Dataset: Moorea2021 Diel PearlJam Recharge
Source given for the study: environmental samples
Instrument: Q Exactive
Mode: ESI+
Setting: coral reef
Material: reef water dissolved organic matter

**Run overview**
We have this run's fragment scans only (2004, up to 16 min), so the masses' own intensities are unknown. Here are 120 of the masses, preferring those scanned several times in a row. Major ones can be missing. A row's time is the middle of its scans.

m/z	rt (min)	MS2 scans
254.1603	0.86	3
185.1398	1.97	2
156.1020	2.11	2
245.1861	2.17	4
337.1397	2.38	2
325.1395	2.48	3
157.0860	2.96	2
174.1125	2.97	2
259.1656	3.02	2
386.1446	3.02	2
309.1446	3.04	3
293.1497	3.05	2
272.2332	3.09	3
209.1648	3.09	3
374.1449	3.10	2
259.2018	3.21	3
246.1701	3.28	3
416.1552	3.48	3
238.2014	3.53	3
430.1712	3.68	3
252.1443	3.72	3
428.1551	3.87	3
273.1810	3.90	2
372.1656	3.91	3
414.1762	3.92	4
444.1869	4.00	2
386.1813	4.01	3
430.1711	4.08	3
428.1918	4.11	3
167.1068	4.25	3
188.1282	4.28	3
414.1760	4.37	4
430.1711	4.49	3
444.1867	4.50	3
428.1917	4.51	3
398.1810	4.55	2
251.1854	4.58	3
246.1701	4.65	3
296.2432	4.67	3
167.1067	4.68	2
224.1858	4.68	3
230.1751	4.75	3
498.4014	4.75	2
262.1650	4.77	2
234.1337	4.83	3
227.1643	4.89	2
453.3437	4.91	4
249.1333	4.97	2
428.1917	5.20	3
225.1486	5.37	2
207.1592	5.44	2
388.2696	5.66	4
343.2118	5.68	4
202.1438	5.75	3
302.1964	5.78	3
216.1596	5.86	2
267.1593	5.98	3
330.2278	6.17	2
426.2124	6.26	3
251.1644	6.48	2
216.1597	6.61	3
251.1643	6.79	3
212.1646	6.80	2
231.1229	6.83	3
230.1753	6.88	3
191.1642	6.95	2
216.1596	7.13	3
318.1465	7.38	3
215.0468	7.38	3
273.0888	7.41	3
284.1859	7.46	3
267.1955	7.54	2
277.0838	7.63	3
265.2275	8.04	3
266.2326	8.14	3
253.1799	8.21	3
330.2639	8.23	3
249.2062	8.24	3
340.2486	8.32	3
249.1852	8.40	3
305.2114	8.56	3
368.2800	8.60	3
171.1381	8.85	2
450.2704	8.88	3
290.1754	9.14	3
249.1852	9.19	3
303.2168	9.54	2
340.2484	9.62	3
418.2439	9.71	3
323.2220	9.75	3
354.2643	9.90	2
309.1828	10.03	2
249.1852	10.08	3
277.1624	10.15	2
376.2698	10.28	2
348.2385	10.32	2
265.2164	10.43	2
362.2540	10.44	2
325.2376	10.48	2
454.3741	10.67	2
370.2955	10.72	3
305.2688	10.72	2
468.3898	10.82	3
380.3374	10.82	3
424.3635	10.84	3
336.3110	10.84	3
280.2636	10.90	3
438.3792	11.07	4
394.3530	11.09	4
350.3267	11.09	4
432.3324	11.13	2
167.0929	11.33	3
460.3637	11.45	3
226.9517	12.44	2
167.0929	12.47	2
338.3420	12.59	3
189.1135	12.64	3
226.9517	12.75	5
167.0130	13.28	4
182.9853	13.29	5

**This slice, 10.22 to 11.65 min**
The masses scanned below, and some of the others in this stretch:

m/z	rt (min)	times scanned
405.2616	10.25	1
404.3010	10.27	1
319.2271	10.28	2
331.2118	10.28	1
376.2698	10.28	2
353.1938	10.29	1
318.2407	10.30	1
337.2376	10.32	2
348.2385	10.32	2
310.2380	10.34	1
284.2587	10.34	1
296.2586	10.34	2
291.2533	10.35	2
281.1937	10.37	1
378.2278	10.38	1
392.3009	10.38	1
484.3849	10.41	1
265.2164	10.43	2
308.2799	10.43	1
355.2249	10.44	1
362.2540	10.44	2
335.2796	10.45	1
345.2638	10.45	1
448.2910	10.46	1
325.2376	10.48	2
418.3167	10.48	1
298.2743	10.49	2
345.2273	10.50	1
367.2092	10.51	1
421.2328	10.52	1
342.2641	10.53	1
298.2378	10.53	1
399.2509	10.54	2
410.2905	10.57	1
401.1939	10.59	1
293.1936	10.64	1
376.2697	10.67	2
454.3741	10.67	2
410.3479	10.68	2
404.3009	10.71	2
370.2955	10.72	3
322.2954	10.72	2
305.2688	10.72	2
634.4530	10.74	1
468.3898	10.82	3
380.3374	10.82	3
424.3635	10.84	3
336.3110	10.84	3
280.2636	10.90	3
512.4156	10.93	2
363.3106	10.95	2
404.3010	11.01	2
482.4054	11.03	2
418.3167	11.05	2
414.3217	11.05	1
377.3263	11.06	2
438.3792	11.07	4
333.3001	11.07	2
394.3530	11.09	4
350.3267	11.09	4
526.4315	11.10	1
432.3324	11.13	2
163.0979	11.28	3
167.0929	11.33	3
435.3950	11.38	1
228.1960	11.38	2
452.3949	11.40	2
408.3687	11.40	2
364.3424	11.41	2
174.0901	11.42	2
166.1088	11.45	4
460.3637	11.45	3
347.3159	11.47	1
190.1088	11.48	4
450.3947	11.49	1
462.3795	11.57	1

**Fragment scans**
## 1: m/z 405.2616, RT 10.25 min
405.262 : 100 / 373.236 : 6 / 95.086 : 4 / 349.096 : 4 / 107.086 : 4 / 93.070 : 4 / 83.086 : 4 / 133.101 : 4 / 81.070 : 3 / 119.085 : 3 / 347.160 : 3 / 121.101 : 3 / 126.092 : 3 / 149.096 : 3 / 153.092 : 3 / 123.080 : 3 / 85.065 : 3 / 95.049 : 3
Mass differences fit CH4O to 373.236. Fragment formulas: 373.236 C21H34NaO4+, 107.086 C8H11+, 95.086 C7H11+. Tentative composition C22H38NaO5+. Confidence 0.66.

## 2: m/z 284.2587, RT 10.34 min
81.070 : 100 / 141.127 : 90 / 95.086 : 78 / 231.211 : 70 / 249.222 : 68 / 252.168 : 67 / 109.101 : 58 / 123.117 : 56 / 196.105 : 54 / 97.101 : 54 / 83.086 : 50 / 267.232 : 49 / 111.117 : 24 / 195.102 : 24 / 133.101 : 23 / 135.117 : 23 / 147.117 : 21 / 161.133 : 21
Fragment formulas: 231.211 C17H27+, 141.127 C9H17O+, 95.086 C7H11+, 81.070 C6H9+. Ion formula C17H34NO2+; adduct and structure open. Confidence 1.00.

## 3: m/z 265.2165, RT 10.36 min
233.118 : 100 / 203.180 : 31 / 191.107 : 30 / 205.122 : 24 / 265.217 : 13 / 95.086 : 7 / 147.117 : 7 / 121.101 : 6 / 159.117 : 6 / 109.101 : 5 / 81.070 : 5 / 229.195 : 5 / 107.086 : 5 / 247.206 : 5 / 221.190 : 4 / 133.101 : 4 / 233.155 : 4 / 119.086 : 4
Assigned ions: 203.180 C15H23+, 147.117 C11H15+, 121.101 C9H13+, 109.101 C8H13+, 95.086 C7H11+, 81.070 C6H9+. Tentative composition C17H29O2+. Some main peaks are unassigned, so the spectrum may be mixed.

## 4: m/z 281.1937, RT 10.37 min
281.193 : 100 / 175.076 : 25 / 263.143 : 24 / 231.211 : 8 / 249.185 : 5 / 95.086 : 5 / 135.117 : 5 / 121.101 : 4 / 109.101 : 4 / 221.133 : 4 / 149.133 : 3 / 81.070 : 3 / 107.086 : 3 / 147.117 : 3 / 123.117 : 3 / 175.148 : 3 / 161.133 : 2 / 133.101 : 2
Fragments with one fitting formula: 149.133 C11H17+, 135.117 C10H15+, 121.101 C9H13+, 109.101 C8H13+, 95.086 C7H11+. Formula: undetermined. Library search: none.

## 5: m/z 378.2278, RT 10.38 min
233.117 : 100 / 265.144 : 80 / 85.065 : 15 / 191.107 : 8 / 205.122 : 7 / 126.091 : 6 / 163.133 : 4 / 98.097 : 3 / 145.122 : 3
Peaks explained: 265.144 C15H21O4+, 233.117 C14H17O3+, 205.122 C13H17O2+, 191.107 C12H15O2+, 126.091 C7H12NO+, 85.065 C5H9O+. Tentative composition C21H32NO5+. Confidence 0.78.

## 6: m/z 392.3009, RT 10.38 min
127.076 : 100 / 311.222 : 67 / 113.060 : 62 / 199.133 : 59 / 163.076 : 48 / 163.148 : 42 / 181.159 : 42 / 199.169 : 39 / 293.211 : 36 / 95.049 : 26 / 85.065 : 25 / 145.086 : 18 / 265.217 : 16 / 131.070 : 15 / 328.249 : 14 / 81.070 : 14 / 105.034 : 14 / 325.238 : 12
Fragment formulas: 311.222 C18H31O4+, 199.133 C11H19O3+, 127.076 C7H11O2+, 113.060 C6H9O2+. Likely formula C20H38O6 ([M+NH4]+, ion C20H42NO6+). Confidence 0.96.

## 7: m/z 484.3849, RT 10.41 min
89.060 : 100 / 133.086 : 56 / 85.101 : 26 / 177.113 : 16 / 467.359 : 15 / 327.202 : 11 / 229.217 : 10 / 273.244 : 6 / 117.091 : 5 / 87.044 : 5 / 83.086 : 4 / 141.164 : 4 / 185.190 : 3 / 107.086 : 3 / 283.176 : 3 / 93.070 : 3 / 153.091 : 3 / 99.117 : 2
Peaks explained: 133.086 C6H13O3+, 89.060 C4H9O2+. Likely formula C24H50O8 ([M+NH4]+, ion C24H54NO8+). Confidence 0.99. Class: Organooxygen compounds.
Chance of each structure for C24H50O8 [M+NH4]+:
CCCCCCCCCCOCCOCCOCCOCCOCCOCCOCCO 50%
none of these 50%

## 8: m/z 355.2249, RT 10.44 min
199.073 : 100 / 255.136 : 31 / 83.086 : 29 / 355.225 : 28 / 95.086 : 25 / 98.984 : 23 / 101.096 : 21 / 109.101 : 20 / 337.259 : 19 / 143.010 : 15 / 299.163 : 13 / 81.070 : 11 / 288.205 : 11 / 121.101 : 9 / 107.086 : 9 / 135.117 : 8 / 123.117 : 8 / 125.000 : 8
Assigned product ions: 255.136 C10H24O5P+, 199.073 C6H16O5P+, 83.086 C6H11+. Likely formula C16H35O6P ([M+H]+, ion C16H36O6P+). Confidence 0.94. Class: Organic phosphoric acids and derivatives.
Chance of each structure for C16H35O6P [M+H]+:
CCCCOCCOP(=O)(OCCCC)OCCOCCCC (in silico) 22%
none of these 78%

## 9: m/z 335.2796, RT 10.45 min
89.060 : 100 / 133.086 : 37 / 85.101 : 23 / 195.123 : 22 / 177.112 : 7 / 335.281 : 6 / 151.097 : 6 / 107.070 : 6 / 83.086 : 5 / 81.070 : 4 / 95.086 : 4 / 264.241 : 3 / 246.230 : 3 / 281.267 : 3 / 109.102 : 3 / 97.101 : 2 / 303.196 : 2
Assigned ions: 195.123 C8H19O5+, 151.097 C6H15O4+, 107.070 C4H11O3+, 83.086 C6H11+. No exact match. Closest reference: Tetraethyleneglycol monobutyl ether, CCCCOCCOCCOCCOCCO ([M+H]+ 251.1853), shifted by +84.0939 (+C6H12). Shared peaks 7, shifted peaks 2. Ion C18H39O5+, neutral C18H38O5. Treat the relationship as a lead only.

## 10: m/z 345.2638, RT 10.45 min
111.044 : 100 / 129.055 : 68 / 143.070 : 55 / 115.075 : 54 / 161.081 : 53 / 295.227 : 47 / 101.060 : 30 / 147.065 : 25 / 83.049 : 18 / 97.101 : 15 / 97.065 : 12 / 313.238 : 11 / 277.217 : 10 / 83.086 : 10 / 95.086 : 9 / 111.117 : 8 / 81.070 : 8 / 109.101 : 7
Peaks explained: 143.070 C7H11O3+, 129.055 C6H9O3+, 115.075 C6H11O2+, 111.044 C6H7O2+. Likely formula C19H36O5 ([M+H]+, ion C19H37O5+). Confidence 0.99.

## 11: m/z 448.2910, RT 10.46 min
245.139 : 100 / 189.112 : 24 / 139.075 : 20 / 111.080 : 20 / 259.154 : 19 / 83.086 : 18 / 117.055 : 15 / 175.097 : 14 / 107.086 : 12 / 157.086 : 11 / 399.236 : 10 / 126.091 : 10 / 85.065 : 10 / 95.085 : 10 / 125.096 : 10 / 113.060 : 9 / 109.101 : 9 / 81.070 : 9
Fragment formulas: 245.139 C12H21O5+, 189.112 C9H17O4+, 139.075 C8H11O2+. Tentative composition C22H42NO8+. Confidence 0.59.

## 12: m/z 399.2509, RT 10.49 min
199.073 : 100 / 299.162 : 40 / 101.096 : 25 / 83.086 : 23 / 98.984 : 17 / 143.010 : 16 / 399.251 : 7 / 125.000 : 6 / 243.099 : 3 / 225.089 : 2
Peaks explained: 299.162 C12H28O6P+, 199.073 C6H16O5P+, 143.010 C2H8O5P+, 101.096 C6H13O+, 98.984 H4O4P+, 83.086 C6H11+. [M+H]+, C18H39O7P, CCCCOCCOP(=O)(OCCOCCCC)OCCOCCCC, Tri(butoxyethyl)phosphate [level 2]. Class: Organic acids and derivatives > Organic phosphoric acids and derivatives.

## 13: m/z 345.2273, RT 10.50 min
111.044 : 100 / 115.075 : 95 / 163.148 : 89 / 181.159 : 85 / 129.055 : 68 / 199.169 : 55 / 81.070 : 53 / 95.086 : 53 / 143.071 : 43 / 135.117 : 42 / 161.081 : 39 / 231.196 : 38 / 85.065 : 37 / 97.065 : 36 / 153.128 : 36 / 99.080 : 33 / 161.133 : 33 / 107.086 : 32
Assigned product ions: 199.169 C12H23O2+, 181.159 C12H21O+, 163.148 C12H19+, 129.055 C6H9O3+, 115.075 C6H11O2+, 111.044 C6H7O2+. Likely formula C18H32O6 ([M+H]+, ion C18H33O6+). Confidence 0.86.

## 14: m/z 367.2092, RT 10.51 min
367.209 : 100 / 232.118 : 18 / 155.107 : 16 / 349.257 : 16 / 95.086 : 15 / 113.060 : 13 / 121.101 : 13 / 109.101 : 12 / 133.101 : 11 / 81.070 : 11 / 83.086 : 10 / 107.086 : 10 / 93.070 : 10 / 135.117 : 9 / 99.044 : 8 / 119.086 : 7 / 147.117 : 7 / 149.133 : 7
Elutes with scan 13, and together they fit one molecule, C18H32O6, as [M+H]+ there and [M+Na]+ here. The ion is then C18H32NaO6+.

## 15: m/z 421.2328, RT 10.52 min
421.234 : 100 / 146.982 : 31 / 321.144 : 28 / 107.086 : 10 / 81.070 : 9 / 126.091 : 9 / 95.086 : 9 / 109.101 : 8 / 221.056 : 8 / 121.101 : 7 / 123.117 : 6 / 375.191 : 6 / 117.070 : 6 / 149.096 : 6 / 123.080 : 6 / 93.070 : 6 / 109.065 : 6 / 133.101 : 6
Elutes with scan 12, and the two masses fit one molecule, C18H39O7P, as [M+H]+ there and [M+Na]+ here. Assigned ions: 321.144 C12H27NaO6P+, 146.982 C2H5NaO4P+, 109.101 C8H13+, 107.086 C8H11+, 95.086 C7H11+, 81.070 C6H9+. Tri(butoxyethyl)phosphate, CCCCOCCOP(=O)(OCCOCCCC)OCCOCCCC; C18H39O7P, [M+Na]+. No standard was run. Confidence 1.00. Class: Organic phosphoric acids and derivatives.
Chance of each structure for C18H39O7P [M+Na]+:
Tri(butoxyethyl)phosphate, CCCCOCCOP(=O)(OCCOCCCC)OCCOCCCC 100%
none of these 0%

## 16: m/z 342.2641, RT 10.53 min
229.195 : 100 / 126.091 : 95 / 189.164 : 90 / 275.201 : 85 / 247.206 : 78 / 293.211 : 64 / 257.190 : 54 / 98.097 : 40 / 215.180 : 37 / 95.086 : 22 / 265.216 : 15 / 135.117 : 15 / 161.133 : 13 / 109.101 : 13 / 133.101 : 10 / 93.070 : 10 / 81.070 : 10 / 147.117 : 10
Fragment formulas: 275.201 C18H27O2+, 247.206 C17H27O+, 229.195 C17H25+. Ion formula C19H36NO4+; adduct and structure open. Confidence 1.00.

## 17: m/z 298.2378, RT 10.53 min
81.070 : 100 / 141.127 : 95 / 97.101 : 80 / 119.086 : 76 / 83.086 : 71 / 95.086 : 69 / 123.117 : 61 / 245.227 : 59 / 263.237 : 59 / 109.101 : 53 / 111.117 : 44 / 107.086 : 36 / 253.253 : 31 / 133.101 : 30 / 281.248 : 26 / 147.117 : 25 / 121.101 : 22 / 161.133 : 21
Fragments: 141.127 C9H17O+, 119.086 C9H11+, 97.101 C7H13+, 81.070 C6H9+. Ion formula C17H32NO3+; adduct and structure open. Confidence 0.99.

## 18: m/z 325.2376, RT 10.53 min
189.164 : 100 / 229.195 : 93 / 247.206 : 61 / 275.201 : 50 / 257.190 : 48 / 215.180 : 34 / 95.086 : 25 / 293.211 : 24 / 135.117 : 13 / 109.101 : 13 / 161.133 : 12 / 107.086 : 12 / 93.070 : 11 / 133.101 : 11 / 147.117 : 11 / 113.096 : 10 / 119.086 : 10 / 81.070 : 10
Likely formula C19H32O4 ([M+H]+, ion C19H33O4+). Confidence 0.86.

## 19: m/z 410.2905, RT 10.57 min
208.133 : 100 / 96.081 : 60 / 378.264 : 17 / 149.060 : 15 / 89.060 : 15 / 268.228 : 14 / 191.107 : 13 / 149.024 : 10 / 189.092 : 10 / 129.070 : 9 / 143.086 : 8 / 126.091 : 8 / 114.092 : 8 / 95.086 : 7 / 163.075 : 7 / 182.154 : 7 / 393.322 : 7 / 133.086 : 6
Fragments: 378.264 C22H36NO4+, 268.228 C16H30NO2+, 208.133 C12H18NO2+, 191.107 C12H15O2+, 149.060 C9H9O2+, 96.081 C6H10N+. Tentative composition C23H40NO5+. Confidence 0.84.

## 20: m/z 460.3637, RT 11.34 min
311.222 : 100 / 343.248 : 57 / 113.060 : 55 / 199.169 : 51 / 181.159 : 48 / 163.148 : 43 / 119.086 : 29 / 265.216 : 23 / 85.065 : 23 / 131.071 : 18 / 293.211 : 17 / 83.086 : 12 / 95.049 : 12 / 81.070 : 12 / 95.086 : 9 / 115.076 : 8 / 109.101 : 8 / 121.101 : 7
Tentative composition C25H50NO6+. A better scan would help confirm this. Confidence 0.72.

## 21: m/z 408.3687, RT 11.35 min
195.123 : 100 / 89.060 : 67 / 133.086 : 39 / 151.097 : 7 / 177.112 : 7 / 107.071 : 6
Assigned ions: 195.123 C8H19O5+, 151.097 C6H15O4+, 107.071 C4H11O3+. [M+NH4]+ of C22H46O5; a weak lead is 2-[2-[2-(2-tetradecoxyethoxy)ethoxy]ethoxy]ethanol, CCCCCCCCCCCCCCOCCOCCOCCOCCO or something close to it. Confidence 0.64. Class: Organooxygen compounds.

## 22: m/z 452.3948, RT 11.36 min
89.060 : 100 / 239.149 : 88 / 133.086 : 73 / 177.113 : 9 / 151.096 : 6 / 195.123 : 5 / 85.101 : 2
Peaks explained: 239.149 C10H23O6+, 195.123 C8H19O5+, 151.096 C6H15O4+. [M+NH4]+ of C24H50O6; probably CCCCCCCCCCCCCCOCCOCCOCCOCCOCCO or a near isomer. Confidence 0.75. Class: Organooxygen compounds.

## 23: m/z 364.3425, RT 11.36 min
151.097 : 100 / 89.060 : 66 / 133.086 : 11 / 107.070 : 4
[M+NH4]+ of C20H42O4; a weak lead is 2-[2-(2-tetradecoxyethoxy)ethoxy]ethanol, CCCCCCCCCCCCCCOCCOCCOCCO or something close to it. Confidence 0.70. Class: Organooxygen compounds.

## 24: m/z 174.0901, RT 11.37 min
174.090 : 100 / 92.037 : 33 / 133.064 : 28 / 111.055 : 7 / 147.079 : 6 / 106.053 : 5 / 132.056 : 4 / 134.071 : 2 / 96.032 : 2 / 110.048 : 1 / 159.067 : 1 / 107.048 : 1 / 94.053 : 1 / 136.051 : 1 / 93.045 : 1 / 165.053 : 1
Mass differences fit HCN to 147.079. Fragments with one fitting formula: 134.071 C7H8N3+, 132.056 C7H6N3+. Formula: undetermined. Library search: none.

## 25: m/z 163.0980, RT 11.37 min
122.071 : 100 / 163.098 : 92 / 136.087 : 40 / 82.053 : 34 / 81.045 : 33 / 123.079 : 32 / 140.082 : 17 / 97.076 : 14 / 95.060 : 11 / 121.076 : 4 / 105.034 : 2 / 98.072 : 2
Assigned product ions: 136.087 C7H10N3+, 122.071 C6H8N3+, 81.045 C4H5N2+. Ion formula C8H11N4+; adduct and structure open. Confidence 1.00.

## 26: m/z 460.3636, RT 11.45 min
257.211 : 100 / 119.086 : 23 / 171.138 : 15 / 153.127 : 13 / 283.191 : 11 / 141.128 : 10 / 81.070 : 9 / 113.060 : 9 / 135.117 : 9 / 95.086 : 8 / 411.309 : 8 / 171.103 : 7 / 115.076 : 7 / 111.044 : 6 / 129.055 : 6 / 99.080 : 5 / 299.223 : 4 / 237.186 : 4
Likely formula C25H46O6 ([M+NH4]+, ion C25H50NO6+). Confidence 0.82.

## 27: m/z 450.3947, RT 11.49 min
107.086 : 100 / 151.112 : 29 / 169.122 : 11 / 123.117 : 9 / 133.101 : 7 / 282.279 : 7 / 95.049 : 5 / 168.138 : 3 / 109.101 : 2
Assigned ions: 169.122 C10H17O2+, 151.112 C10H15O+, 123.117 C9H15+, 107.086 C8H11+. Tentative composition C28H52NO3+. Confidence 0.81.

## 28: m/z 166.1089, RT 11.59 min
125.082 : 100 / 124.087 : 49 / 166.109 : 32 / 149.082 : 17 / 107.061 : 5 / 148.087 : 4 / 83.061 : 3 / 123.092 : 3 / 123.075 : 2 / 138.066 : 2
Fragment formulas: 125.082 C5H9N4+, 124.087 C6H10N3+. Ion formula C7H12N5+; adduct and structure open. Confidence 1.00.

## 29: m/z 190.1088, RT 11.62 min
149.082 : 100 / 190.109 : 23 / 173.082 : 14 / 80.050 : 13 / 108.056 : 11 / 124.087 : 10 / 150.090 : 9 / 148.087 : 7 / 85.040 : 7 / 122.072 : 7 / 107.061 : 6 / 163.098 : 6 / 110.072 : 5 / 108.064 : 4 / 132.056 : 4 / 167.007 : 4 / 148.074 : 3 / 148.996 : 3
Fragments: 173.082 C9H9N4+, 149.082 C7H9N4+. Ion formula C9H12N5+; adduct and structure open. Confidence 0.99.

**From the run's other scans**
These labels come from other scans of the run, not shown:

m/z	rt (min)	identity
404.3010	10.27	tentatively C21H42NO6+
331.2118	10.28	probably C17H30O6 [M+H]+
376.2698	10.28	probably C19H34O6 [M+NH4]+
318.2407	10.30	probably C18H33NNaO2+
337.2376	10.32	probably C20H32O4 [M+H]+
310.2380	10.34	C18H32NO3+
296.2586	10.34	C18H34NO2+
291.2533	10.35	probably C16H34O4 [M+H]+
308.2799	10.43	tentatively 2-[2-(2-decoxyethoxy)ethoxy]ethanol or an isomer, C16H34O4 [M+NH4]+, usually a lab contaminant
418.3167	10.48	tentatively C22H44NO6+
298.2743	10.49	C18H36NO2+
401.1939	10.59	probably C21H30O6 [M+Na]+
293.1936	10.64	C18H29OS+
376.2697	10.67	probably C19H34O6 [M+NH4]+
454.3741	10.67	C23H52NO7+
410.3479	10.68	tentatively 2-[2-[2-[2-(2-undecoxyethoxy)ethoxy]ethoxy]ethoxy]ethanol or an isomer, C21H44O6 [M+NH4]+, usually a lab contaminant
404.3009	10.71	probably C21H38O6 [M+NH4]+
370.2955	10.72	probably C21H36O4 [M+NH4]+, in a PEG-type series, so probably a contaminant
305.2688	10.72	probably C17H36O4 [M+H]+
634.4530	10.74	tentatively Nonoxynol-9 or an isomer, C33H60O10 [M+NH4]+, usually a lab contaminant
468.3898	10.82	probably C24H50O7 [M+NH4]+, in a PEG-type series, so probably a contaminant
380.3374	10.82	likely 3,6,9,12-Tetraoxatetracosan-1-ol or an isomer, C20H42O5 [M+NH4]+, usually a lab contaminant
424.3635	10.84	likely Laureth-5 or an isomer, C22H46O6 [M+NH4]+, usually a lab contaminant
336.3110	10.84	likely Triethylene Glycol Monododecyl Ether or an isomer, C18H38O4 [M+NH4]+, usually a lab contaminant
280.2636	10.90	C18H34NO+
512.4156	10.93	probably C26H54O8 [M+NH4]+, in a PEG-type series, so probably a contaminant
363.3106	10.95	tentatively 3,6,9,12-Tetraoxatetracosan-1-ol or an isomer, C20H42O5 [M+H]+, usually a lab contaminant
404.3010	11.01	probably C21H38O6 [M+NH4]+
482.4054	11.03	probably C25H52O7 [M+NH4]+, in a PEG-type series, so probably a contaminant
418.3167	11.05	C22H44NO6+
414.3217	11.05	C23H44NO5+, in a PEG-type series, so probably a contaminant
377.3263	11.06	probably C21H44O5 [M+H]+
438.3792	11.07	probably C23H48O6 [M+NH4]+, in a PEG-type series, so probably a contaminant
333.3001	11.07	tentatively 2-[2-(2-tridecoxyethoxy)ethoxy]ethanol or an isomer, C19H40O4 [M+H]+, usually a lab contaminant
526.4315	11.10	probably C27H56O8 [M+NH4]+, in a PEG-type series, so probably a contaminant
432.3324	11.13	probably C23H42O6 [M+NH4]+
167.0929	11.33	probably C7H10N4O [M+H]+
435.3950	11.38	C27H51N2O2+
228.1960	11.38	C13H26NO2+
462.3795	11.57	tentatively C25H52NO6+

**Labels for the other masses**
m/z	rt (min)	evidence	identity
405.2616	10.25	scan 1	tentatively C22H38NaO5+
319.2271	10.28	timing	probably [M+H-H2O]+ of the molecule that gives 337.2376 (C20H32O4)
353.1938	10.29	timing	probably [M+Na]+ of the molecule that gives 331.2118 (C17H30O6)
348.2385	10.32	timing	probably [M+NH4]+ of the molecule that gives 331.2118 (C17H30O6)
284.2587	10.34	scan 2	C17H34NO2+
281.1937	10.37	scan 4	unlabelled
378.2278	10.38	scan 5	tentatively C21H32NO5+
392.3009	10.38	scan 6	probably C20H38O6 [M+NH4]+
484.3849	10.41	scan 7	probably C24H50O8 [M+NH4]+, in a PEG-type series, so probably a contaminant
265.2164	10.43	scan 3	tentatively C17H29O2+ (the spectrum may be mixed)
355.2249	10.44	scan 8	probably C16H35O6P [M+H]+
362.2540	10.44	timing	probably [M+NH4]+ of the molecule that gives 345.2273 (C18H32O6)
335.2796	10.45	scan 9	probably C18H38O5 [M+H]+
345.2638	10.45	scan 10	probably C19H36O5 [M+H]+
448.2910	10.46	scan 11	tentatively C22H42NO8+
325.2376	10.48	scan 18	probably C19H32O4 [M+H]+
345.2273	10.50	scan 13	probably C18H32O6 [M+H]+
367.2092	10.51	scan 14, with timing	probably [M+Na]+ of the molecule that gives 345.2273 (C18H32O6)
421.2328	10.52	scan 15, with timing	probably [M+Na]+ of the molecule that gives 399.2509 (putatively Tri(butoxyethyl)phosphate), usually a lab contaminant
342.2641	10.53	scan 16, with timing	probably [M+NH4]+ of the molecule that gives 325.2376 (C19H32O4)
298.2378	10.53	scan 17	C17H32NO3+
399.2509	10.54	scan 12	putatively Tri(butoxyethyl)phosphate, C18H39O7P [M+H]+, usually a lab contaminant
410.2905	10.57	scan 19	tentatively C23H40NO5+
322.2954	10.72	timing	probably [M+NH4]+ of the molecule that gives 305.2688 (C17H36O4)
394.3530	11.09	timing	probably [M+NH4]+ of the molecule that gives 377.3263 (C21H44O5)
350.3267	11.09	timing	probably [M+NH4]+ of the molecule that gives 333.3001 (tentatively 2-[2-(2-tridecoxyethoxy)ethoxy]ethanol or an isomer), usually a lab contaminant
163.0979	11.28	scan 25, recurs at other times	C8H11N4+ (perhaps background, or a peak's tail)
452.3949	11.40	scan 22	likely CCCCCCCCCCCCCCOCCOCCOCCOCCOCCO or an isomer, C24H50O6 [M+NH4]+, usually a lab contaminant
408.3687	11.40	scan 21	tentatively 2-[2-[2-(2-tetradecoxyethoxy)ethoxy]ethoxy]ethanol or an isomer, C22H46O5 [M+NH4]+, usually a lab contaminant
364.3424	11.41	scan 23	tentatively 2-[2-(2-tetradecoxyethoxy)ethoxy]ethanol or an isomer, C20H42O4 [M+NH4]+, usually a lab contaminant
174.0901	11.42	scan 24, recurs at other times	unlabelled (perhaps background, or a peak's tail)
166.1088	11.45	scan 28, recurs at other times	C7H12N5+ (perhaps background, or a peak's tail)
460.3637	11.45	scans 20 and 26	probably C25H46O6 [M+NH4]+
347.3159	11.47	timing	probably [M+H]+ of the molecule that gives 364.3424 (tentatively 2-[2-(2-tetradecoxyethoxy)ethoxy]ethanol or an isomer), usually a lab contaminant
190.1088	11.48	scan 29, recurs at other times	C9H12N5+ (perhaps background, or a peak's tail)
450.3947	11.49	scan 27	tentatively C28H52NO3+

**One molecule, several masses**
- At 10.28 min, 3 masses probably come from one molecule, C17H30O6: 331.2118 [M+H]+, 353.1938 [M+Na]+ and 348.2385 [M+NH4]+.
- At 10.32 min, 2 masses probably come from one molecule, C20H32O4: 337.2376 [M+H]+ and 319.2271 [M+H-H2O]+.
- At 10.48 min, 2 masses probably come from one molecule, C19H32O4: 325.2376 [M+H]+ and 342.2641 [M+NH4]+.
- At 10.50 min, 3 masses probably come from one molecule, C18H32O6: 345.2273 [M+H]+, 367.2092 [M+Na]+ and 362.2540 [M+NH4]+.
- At 10.54 min, 2 masses probably come from one molecule, putatively Tri(butoxyethyl)phosphate (C18H39O7P), usually a lab contaminant: 399.2509 [M+H]+ and 421.2328 [M+Na]+.
- At 10.72 min, 2 masses probably come from one molecule, C17H36O4: 305.2688 [M+H]+ and 322.2954 [M+NH4]+.
- At 11.06 min, 2 masses probably come from one molecule, C21H44O5: 377.3263 [M+H]+ and 394.3530 [M+NH4]+.
- At 11.07 min, 2 masses probably come from one molecule, tentatively 2-[2-(2-tridecoxyethoxy)ethoxy]ethanol or an isomer (C19H40O4), usually a lab contaminant: 333.3001 [M+H]+ and 350.3267 [M+NH4]+.
- At 11.41 min, 2 masses probably come from one molecule, tentatively 2-[2-(2-tetradecoxyethoxy)ethoxy]ethanol or an isomer (C20H42O4), usually a lab contaminant: 364.3424 [M+NH4]+ and 347.3159 [M+H]+.